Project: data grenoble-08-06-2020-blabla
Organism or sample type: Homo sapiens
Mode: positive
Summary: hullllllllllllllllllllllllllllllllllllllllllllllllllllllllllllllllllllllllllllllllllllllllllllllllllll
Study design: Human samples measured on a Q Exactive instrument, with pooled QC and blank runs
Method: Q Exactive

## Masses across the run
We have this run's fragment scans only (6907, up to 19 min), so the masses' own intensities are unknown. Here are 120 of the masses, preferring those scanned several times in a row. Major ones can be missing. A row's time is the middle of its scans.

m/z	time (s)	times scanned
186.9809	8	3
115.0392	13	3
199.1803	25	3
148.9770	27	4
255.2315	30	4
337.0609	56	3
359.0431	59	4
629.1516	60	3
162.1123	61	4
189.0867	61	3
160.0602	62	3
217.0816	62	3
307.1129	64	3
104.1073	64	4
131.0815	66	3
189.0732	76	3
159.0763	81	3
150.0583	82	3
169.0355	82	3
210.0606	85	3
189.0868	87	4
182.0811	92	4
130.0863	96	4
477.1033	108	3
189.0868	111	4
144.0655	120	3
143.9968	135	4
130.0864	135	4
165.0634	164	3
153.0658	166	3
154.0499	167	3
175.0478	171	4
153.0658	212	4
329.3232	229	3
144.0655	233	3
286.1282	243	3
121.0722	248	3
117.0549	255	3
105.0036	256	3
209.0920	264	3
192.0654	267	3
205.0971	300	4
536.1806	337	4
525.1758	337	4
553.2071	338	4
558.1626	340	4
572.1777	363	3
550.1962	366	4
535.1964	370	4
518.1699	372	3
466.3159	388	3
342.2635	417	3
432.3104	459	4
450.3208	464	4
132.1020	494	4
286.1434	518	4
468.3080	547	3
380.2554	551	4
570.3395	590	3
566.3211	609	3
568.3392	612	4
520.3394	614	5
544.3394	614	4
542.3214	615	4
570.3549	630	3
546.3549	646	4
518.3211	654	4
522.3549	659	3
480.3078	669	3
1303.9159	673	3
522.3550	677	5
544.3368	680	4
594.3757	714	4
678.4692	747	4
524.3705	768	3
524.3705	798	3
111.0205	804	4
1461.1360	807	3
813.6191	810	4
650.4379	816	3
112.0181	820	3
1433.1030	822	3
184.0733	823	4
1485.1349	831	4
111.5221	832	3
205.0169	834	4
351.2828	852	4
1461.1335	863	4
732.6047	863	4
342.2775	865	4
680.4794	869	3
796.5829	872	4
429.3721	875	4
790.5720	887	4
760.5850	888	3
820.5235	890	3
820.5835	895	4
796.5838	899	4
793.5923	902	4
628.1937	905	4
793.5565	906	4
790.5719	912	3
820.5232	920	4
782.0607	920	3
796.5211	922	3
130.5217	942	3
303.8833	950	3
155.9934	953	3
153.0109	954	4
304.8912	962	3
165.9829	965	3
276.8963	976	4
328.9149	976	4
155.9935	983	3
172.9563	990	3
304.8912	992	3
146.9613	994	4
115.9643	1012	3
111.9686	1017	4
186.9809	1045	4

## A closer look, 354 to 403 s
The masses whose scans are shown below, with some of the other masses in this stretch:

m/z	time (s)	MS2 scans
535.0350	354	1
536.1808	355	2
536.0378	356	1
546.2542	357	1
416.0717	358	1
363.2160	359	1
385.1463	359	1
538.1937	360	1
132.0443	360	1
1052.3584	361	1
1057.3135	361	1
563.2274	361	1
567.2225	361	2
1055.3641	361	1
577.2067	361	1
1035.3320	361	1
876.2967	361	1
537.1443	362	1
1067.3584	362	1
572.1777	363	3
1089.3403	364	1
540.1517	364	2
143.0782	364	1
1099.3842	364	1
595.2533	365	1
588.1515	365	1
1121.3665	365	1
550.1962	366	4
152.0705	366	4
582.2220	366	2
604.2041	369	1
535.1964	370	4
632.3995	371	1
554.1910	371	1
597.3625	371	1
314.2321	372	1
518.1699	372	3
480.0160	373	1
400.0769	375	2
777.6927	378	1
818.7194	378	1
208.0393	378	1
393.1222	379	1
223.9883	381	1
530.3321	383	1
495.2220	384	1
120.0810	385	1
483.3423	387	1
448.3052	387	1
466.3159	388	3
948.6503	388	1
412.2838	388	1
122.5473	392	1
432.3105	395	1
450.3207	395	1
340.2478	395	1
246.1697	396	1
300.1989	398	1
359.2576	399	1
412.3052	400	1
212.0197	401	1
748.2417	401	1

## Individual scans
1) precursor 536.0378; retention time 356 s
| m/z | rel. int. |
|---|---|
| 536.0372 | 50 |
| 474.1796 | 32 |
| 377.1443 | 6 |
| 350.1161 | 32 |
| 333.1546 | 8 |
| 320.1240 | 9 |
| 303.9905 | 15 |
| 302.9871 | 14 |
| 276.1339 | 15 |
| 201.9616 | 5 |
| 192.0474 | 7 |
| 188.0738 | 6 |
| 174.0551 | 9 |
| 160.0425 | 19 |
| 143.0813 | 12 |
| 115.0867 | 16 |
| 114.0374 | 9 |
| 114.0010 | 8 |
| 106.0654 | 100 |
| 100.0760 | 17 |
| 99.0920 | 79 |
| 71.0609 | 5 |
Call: Fragments with one fitting formula: 115.0867 C5H11N2O+, 106.0654 C7H8N+, 100.0760 C5H10NO+, 99.0920 C5H11N2+, 71.0609 C3H7N2+. Formula: undetermined. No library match.

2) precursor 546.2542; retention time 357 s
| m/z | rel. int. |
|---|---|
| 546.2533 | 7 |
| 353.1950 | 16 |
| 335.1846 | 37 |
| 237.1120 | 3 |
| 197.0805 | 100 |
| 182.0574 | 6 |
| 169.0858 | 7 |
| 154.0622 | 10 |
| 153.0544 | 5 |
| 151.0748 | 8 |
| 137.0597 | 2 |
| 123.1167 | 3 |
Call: Likely formula C25H36O12 ([M+NH4]+, ion C25H40NO12+).
Assigned peaks: 151.0748 C9H11O2+; 153.0544 C8H9O3+; 154.0622 C8H10O3+•; 169.0858 C9H13O3+; 197.0805 C10H13O4+; 546.2533 precursor

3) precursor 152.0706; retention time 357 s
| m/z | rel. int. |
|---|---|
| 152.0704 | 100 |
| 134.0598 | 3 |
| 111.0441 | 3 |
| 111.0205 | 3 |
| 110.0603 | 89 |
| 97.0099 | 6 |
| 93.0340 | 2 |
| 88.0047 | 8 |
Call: C8H9NO2, seen as [M+H]+. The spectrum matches Acetaminophen, CC(=O)Nc1ccc(O)cc1 (MSI level 2). Alternative with the same formula: 3-Acetamidophenol (CC(=O)Nc1cccc(O)c1). Class: Benzenoids > Phenols.
Assigned peaks: 93.0340 C6H5O+ (C2H5NO lost); 110.0603 C6H8NO+ (C2H2O lost); 111.0441 C6H7O2+ (C2H3N lost); 134.0598 C8H8NO+ (H2O lost); 152.0704 precursor

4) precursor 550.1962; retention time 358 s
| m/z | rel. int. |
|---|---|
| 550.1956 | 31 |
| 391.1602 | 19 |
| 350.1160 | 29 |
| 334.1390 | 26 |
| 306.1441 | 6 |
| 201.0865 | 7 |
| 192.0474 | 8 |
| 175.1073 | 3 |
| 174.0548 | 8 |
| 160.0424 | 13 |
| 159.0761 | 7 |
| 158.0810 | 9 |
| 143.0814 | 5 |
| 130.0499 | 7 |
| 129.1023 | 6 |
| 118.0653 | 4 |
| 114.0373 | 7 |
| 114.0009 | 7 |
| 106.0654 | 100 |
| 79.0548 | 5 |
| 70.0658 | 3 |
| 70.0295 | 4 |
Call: Likely formula C24H31N5O8S ([M+H]+, ion C24H32N5O8S+).
Assigned peaks: 70.0295 C3H4NO+; 79.0548 C6H7+; 106.0654 C7H8N+; 114.0009 C4H4NOS+; 114.0373 C5H8NS+; 129.1023 C6H13N2O+; 130.0499 C5H8NO3+; 143.0814 C6H11N2O2+; 158.0810 C7H12NO3+; 159.0761 C6H11N2O3+; 160.0424 C6H10NO2S+; 174.0548 C10H8NO2+; 192.0474 C10H10NOS+; 391.1602 C22H23N4OS+; 550.1956 precursor

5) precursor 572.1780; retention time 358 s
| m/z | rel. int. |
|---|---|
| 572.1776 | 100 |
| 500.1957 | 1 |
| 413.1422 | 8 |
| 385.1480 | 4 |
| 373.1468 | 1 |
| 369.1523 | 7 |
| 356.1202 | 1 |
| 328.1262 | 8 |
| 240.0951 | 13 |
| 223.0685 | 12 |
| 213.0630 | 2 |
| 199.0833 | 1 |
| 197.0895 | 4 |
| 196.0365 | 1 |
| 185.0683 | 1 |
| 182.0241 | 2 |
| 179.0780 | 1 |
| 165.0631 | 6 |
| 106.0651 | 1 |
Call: Elutes with scan 4, and the two masses fit one molecule, C24H31N5O8S, as [M+H]+ there and [M+Na]+ here. That would make the ion C24H31N5NaO8S+.
Assigned peaks: 106.0651 C7H8N+; 179.0780 C4H11N4O4+; 199.0833 C7H11N4O3+; 223.0685 C5H11N4O6+; 240.0951 C5H14N5O6+; 328.1262 C12H18N5O6+; 572.1776 precursor

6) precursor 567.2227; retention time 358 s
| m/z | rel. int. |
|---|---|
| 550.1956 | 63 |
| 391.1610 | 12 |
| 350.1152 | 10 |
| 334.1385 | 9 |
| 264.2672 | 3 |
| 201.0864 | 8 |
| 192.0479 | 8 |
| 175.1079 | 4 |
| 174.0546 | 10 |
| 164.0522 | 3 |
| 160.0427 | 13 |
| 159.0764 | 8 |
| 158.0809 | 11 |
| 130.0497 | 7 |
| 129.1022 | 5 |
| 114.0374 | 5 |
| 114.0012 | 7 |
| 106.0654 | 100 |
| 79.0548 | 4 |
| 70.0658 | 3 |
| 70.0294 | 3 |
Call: Ion formula probably C24H35N6O8S+.
Assigned peaks: 79.0548 C6H7+; 106.0654 C7H8N+; 114.0012 C4H4NOS+; 114.0374 C5H8NS+; 129.1022 C6H13N2O+; 130.0497 C5H8NO3+; 158.0809 C7H12NO3+; 159.0764 C6H11N2O3+; 160.0427 C6H10NO2S+; 174.0546 C10H8NO2+; 192.0479 C10H10NOS+

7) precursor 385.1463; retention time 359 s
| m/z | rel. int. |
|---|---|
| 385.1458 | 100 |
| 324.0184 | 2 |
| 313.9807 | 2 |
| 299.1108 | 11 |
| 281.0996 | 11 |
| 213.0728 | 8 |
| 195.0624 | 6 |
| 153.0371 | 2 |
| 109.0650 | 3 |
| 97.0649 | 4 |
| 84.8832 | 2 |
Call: [M+Na]+ of C16H26O9; best candidate, uncertain: CC(O)CC(=O)OC(C)CC(=O)OC(C)CC(=O)OC(C)CC(=O)O.
Ranked candidates for C16H26O9 [M+Na]+: CC(O)CC(=O)OC(C)CC(=O)OC(C)CC(=O)OC(C)CC(=O)O, p=0.54; not listed, p=0.46
Assigned peaks: 97.0649 C6H9O+; 109.0650 C7H9O+; 195.0624 C8H12NaO4+ (C8H14O5 lost); 281.0996 C12H18NaO6+ (C4H8O3 lost); 299.1108 C12H20NaO7+ (C4H6O2 lost); 385.1458 precursor

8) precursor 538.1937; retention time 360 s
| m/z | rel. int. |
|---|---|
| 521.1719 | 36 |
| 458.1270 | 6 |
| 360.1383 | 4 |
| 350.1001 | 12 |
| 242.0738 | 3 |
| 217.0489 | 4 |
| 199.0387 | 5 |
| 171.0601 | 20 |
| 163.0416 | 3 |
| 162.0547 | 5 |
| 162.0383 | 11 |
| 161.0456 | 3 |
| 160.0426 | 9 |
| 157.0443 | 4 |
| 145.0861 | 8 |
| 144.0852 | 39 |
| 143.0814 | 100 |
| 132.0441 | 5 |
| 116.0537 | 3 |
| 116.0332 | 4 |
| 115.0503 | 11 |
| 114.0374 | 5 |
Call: Fragments with one fitting formula: 143.0814 C6H11N2O2+, 115.0503 C4H7N2O2+. Formula: undetermined. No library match.

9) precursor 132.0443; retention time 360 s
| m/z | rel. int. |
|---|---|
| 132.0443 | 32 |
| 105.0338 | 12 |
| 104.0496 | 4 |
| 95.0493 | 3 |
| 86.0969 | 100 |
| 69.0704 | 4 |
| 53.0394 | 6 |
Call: Ion formula probably C8H6NO+. Some main peaks are unassigned, so the spectrum may be mixed.

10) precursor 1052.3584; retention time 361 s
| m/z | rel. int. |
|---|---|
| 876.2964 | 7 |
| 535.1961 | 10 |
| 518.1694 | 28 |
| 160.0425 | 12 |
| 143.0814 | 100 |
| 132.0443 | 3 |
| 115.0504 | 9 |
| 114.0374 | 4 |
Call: Ion formula probably C46H58N11O14S2+.
Ranked candidates for C46H54N10O14S2 [M+NH4]+: CCN1CCN(C(=O)NC(C(=O)NC2C(=O)N3C2SC(C)(C)C3C(=O)N2C(C(NC(=O)C(NC(=O)N3CCN(CC)C(=O)C3=O)c3ccccc3)C(=O)O)SC(C)(C)C2C(=O)O)c2ccccc2)C(=O)C1=O, p=0.27; not listed, p=0.73
Assigned peaks: 114.0374 C5H8NS+; 115.0504 C4H7N2O2+; 143.0814 C6H11N2O2+; 160.0425 C6H10NO2S+

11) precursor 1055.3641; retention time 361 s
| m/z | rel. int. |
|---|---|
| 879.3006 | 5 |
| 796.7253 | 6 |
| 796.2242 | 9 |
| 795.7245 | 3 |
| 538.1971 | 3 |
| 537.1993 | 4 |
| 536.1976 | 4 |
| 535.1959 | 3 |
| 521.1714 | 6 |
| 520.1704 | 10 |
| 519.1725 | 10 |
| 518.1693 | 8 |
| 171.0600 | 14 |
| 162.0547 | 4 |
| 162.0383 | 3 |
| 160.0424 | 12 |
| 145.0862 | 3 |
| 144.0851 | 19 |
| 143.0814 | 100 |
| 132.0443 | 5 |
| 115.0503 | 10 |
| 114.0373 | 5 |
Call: Fragments with one fitting formula: 132.0443 C8H6NO+, 115.0503 C4H7N2O2+. Formula: undetermined. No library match.

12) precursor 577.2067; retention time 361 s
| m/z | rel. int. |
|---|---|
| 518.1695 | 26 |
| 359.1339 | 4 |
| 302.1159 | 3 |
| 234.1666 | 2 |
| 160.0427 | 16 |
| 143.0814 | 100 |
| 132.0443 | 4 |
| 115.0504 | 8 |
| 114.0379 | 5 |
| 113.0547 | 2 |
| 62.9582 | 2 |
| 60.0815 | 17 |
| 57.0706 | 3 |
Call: Ion formula C25H33N6O8S+; adduct and structure open. Likely class: Carboxylic acids and derivatives.
Ranked candidates for C25H29N5O8S [M+NH4]+: CCN1CCN(C(=O)NC(C(=O)N(C(C)=O)C2C(=O)N3C2SC(C)(C)C3C(=O)O)c2ccccc2)C(=O)C1=O, p=0.25; not listed, p=0.75
Assigned peaks: 60.0815 C3H10N+; 114.0379 C5H8NS+; 115.0504 C4H7N2O2+; 143.0814 C6H11N2O2+; 160.0427 C6H10NO2S+

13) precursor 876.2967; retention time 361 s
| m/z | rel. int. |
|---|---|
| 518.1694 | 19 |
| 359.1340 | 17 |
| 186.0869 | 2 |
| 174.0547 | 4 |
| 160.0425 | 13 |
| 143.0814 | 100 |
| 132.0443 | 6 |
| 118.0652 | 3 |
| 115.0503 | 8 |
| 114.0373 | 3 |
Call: Fragments with one fitting formula: 143.0814 C6H11N2O2+, 132.0443 C8H6NO+, 115.0503 C4H7N2O2+. Formula: undetermined. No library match.

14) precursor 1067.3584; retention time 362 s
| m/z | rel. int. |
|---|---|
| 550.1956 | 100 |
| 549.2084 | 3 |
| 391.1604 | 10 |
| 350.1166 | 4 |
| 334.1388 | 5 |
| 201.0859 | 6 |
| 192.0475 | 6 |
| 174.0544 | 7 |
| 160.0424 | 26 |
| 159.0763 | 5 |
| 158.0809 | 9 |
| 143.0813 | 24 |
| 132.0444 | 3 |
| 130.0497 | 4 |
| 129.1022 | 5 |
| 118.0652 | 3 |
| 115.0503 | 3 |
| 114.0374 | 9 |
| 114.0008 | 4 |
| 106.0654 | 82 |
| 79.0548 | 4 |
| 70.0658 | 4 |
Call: Fragments with one fitting formula: 129.1022 C6H13N2O+, 106.0654 C7H8N+. Formula: undetermined. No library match.

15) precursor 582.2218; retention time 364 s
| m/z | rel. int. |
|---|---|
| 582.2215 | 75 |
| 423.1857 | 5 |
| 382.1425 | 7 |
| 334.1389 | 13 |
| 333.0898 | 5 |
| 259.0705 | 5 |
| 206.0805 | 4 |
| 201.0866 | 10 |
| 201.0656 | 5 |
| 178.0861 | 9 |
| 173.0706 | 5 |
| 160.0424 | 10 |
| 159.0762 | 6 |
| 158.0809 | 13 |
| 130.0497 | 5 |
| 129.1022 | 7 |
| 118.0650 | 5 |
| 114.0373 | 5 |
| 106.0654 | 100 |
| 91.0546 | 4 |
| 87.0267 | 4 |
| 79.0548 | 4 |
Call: Ion formula probably C25H36N5O9S+.
Assigned peaks: 106.0654 C7H8N+; 114.0373 C5H8NS+; 118.0650 C8H8N+; 129.1022 C6H13N2O+; 130.0497 C5H8NO3+; 158.0809 C7H12NO3+; 159.0762 C6H11N2O3+; 160.0424 C6H10NO2S+; 173.0706 C10H9N2O+; 178.0861 C10H12NO2+; 201.0866 C8H13N2O4+; 582.2215 precursor

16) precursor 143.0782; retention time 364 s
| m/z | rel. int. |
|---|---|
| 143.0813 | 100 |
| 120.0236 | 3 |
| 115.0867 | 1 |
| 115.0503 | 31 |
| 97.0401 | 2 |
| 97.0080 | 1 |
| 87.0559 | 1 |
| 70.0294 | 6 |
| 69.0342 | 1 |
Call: Formula: undetermined. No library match.

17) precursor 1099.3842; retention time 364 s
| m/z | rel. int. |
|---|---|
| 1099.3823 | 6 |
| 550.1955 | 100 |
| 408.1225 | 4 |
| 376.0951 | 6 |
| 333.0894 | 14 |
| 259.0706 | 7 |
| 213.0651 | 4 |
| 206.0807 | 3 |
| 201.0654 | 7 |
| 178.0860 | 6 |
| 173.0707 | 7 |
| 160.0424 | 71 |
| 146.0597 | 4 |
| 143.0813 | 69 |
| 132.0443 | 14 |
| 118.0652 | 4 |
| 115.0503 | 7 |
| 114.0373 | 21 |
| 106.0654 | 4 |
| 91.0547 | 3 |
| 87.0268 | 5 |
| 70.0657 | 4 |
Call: Appears at about the same time as scan 4, and together they fit one molecule, C24H31N5O8S, as [M+H]+ there and [2M+H]+ here. That would make the ion C48H63N10O16S2+.
Assigned peaks: 87.0268 C4H7S+; 106.0654 C7H8N+; 114.0373 C5H8NS+; 115.0503 C4H7N2O2+; 132.0443 C8H6NO+; 143.0813 C6H11N2O2+; 160.0424 C6H10NO2S+; 173.0707 C10H9N2O+; 178.0860 C10H12NO2+; 1099.3823 precursor

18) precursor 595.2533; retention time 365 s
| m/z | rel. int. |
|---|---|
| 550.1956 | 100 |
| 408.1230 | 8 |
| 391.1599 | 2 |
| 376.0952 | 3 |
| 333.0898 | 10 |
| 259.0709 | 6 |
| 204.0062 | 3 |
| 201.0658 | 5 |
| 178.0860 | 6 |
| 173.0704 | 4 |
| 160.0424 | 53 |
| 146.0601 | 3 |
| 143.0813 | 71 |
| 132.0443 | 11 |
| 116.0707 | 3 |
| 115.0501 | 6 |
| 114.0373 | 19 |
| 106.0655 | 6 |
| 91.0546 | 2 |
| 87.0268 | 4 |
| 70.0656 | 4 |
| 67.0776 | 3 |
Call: Fragments with one fitting formula: 132.0443 C8H6NO+, 115.0501 C4H7N2O2+, 106.0655 C7H8N+. Formula: undetermined. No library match.

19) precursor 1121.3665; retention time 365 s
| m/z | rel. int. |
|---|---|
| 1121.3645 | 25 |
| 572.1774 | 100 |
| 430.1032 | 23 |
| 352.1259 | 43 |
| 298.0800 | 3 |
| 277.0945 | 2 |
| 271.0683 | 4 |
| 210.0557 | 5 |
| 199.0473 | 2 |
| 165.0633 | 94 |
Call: Appears at about the same time as scan 4, and together they fit one molecule, C24H31N5O8S, as [M+H]+ there and [2M+Na]+ here. The ion is then C48H62N10NaO16S2+.

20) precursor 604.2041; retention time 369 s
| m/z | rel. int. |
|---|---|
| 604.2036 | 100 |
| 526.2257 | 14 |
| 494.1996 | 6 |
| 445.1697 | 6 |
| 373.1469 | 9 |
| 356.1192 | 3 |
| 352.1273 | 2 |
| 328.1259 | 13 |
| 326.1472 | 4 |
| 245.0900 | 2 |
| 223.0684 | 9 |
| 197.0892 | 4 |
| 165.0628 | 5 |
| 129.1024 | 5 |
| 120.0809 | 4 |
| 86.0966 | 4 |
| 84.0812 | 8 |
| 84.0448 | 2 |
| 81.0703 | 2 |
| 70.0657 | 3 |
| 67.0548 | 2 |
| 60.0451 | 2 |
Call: Fragments with one fitting formula: 129.1024 C6H13N2O+, 120.0809 C8H10N+, 86.0966 C5H12N+, 84.0812 C5H10N+, 84.0448 C4H6NO+, 81.0703 C6H9+, 70.0657 C4H8N+, 67.0548 C5H7+. Commonly read as 120.0809 (phenylalanine immonium), 86.0966 (leucine or isoleucine immonium), 84.0812 (lysine or pipecolate immonium), though other structures fit. Formula: undetermined. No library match.

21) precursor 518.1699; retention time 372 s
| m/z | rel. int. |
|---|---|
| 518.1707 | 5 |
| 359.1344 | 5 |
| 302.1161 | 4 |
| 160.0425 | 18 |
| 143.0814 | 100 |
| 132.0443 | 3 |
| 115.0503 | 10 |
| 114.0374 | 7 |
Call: C23H27N5O7S, seen as [M+H]+. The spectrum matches piperacillin, CCN1CCN(C(=O)NC(C(=O)NC2C(=O)N3C2SC(C)(C)C3C(=O)O)c2ccccc2)C(=O)C1=O (MSI level 2). (Carboxylic acids and derivatives).
Assigned peaks: 114.0374 C5H8NS+; 115.0503 C4H7N2O2+; 132.0443 C8H6NO+; 143.0814 C6H11N2O2+ from *N1CCN(CC)C(=O)C1=O; 160.0425 C6H10NO2S+; 518.1707 precursor

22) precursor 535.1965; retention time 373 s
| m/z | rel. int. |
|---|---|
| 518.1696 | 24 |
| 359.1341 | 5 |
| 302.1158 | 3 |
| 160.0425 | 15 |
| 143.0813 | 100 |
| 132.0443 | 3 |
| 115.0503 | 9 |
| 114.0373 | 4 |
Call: Comes out with scan 21, and the two masses fit one molecule, C23H27N5O7S, as [M+H]+ there and [M+NH4]+ here. Likely piperacillin, CCN1CCN(C(=O)NC(C(=O)NC2C(=O)N3C2SC(C)(C)C3C(=O)O)c2ccccc2)C(=O)C1=O or a close isomer (C23H27N5O7S, [M+NH4]+). Likely class: Carboxylic acids and derivatives.
Assigned peaks: 114.0373 C5H8NS+; 115.0503 C4H7N2O2+; 143.0813 C6H11N2O2+; 160.0425 C6H10NO2S+; 359.1341 C21H19N4S+

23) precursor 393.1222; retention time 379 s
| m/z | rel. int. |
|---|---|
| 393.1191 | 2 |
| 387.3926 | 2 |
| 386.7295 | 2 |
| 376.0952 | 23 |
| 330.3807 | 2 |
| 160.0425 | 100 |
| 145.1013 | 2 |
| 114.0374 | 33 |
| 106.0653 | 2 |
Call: Likely formula C17H20N4O5S ([M+H]+, ion C17H21N4O5S+).
Assigned peaks: 114.0374 C5H8NS+; 160.0425 C6H10NO2S+; 393.1191 precursor

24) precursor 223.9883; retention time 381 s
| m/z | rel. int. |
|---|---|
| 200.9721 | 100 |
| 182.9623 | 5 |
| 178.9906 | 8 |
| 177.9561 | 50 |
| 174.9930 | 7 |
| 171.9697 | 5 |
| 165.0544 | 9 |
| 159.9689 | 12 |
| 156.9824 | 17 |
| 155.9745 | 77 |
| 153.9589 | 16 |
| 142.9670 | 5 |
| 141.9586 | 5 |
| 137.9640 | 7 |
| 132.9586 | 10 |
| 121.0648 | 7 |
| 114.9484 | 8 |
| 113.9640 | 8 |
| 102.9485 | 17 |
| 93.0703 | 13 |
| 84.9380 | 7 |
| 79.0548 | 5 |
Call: Likely inorganic or metal-containing ion.

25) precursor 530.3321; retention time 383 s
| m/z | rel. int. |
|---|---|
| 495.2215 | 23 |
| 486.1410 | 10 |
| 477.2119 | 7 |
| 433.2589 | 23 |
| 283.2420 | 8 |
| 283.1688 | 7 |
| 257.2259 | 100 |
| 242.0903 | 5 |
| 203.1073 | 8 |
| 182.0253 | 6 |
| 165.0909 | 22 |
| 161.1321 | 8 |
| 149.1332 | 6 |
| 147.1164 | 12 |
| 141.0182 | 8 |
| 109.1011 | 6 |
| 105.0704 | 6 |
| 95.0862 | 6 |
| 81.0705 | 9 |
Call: Likely formula C27H44O9 ([M+NH4]+, ion C27H48NO9+).

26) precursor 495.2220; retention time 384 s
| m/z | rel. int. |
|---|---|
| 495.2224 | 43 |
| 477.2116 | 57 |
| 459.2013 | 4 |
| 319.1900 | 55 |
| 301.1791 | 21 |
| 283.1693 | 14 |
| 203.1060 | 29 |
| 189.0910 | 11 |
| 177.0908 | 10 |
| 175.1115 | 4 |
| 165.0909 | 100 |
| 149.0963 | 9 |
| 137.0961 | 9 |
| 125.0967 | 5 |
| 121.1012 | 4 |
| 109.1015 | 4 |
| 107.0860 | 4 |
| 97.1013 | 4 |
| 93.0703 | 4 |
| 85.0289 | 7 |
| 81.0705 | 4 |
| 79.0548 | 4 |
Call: Ion formula C25H35O10+; adduct and structure open.

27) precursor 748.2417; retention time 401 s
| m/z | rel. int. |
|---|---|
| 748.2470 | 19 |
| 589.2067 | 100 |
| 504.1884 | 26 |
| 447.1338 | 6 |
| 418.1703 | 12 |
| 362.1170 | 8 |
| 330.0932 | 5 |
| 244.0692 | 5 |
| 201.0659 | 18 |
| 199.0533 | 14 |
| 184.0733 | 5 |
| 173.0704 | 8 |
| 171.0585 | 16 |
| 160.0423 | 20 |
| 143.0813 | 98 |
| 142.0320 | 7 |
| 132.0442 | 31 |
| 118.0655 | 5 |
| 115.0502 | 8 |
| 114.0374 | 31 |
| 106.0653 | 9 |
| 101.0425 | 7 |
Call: Fragments with one fitting formula: 118.0655 C8H8N+, 115.0502 C4H7N2O2+, 106.0653 C7H8N+. Formula: undetermined. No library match.

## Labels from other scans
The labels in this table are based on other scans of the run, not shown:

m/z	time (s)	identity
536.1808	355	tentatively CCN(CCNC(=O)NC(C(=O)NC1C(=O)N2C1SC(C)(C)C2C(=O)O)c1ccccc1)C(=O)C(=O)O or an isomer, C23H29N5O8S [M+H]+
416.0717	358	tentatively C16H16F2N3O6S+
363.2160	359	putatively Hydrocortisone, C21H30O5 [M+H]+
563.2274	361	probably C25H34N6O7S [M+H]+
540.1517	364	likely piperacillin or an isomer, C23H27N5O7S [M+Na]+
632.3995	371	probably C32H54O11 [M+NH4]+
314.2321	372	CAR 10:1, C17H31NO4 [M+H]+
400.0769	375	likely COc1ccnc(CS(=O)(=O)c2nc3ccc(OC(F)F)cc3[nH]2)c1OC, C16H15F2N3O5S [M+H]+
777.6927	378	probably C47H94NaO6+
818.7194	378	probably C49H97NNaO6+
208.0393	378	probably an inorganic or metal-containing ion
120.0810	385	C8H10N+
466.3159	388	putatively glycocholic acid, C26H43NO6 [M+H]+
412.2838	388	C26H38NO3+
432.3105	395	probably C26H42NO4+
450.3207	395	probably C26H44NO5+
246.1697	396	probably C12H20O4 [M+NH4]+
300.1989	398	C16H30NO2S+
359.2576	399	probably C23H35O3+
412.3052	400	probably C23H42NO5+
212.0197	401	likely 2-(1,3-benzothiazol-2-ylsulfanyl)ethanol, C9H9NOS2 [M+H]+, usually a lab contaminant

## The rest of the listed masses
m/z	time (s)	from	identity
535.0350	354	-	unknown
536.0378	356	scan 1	unknown
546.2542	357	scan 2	probably C25H36O12 [M+NH4]+
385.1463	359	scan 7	tentatively CC(O)CC(=O)OC(C)CC(=O)OC(C)CC(=O)OC(C)CC(=O)O, C16H26O9 [M+Na]+
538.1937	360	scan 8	unknown
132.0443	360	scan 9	tentatively C8H6NO+ (the spectrum may be mixed)
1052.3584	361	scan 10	tentatively C46H58N11O14S2+
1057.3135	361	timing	probably [2M+Na]+ of the molecule that gives 540.1517 (likely piperacillin or an isomer)
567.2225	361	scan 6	tentatively C24H35N6O8S+
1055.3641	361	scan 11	unknown
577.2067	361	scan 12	C25H33N6O8S+
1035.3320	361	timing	probably [2M+H]+ of the molecule that gives 540.1517 (likely piperacillin or an isomer)
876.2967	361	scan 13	unknown
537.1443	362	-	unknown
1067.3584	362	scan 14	unknown
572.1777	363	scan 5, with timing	probably [M+Na]+ of the molecule that gives 550.1962 (C24H31N5O8S)
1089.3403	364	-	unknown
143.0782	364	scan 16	unknown
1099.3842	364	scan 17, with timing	probably [2M+H]+ of the molecule that gives 550.1962 (C24H31N5O8S)
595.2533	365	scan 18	unknown
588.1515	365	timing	probably [M+K]+ of the molecule that gives 550.1962 (C24H31N5O8S)
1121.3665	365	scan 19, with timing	probably [2M+Na]+ of the molecule that gives 550.1962 (C24H31N5O8S)
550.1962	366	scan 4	probably C24H31N5O8S [M+H]+
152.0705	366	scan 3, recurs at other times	putatively Acetaminophen or an isomer, C8H9NO2 [M+H]+ (perhaps background, or a peak's tail)
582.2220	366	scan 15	tentatively C25H36N5O9S+
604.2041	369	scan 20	unknown
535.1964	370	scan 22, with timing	probably [M+NH4]+ of the molecule that gives 518.1699 (putatively piperacillin)
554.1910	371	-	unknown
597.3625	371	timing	probably [M+H-H2O]+ of the molecule that gives 632.3995 (C32H54O11)
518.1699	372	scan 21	putatively piperacillin, C23H27N5O7S [M+H]+
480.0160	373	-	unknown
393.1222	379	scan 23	probably C17H20N4O5S [M+H]+
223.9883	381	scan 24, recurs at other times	probably an inorganic or metal-containing ion (perhaps background, or a peak's tail)
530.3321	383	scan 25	probably C27H44O9 [M+NH4]+
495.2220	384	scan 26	probably C25H35O10+
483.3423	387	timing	probably [M+NH4]+ of the molecule that gives 466.3159 (putatively glycocholic acid)
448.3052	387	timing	probably [M+H-H2O]+ of the molecule that gives 466.3159 (putatively glycocholic acid)
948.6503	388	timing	probably [2M+NH4]+ of the molecule that gives 466.3159 (putatively glycocholic acid)
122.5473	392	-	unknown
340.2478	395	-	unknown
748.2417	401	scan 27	unknown

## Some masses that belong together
- At 364 s, 3 masses probably come from one molecule, likely piperacillin or an isomer (C23H27N5O7S): 540.1517 [M+Na]+, 1035.3320 [2M+H]+ and 1057.3135 [2M+Na]+.
- At 366 s, 5 masses probably come from one molecule, C24H31N5O8S: 550.1962 [M+H]+, 572.1777 [M+Na]+, 588.1515 [M+K]+, 1099.3842 [2M+H]+ and 1121.3665 [2M+Na]+.
- At 371 s, 2 masses probably come from one molecule, C32H54O11: 632.3995 [M+NH4]+ and 597.3625 [M+H-H2O]+.
- At 372 s, 2 masses probably come from one molecule, putatively piperacillin (C23H27N5O7S): 518.1699 [M+H]+ and 535.1964 [M+NH4]+.
- At 388 s, 4 masses probably come from one molecule, putatively glycocholic acid (C26H43NO6): 466.3159 [M+H]+, 483.3423 [M+NH4]+, 448.3052 [M+H-H2O]+ and 948.6503 [2M+NH4]+.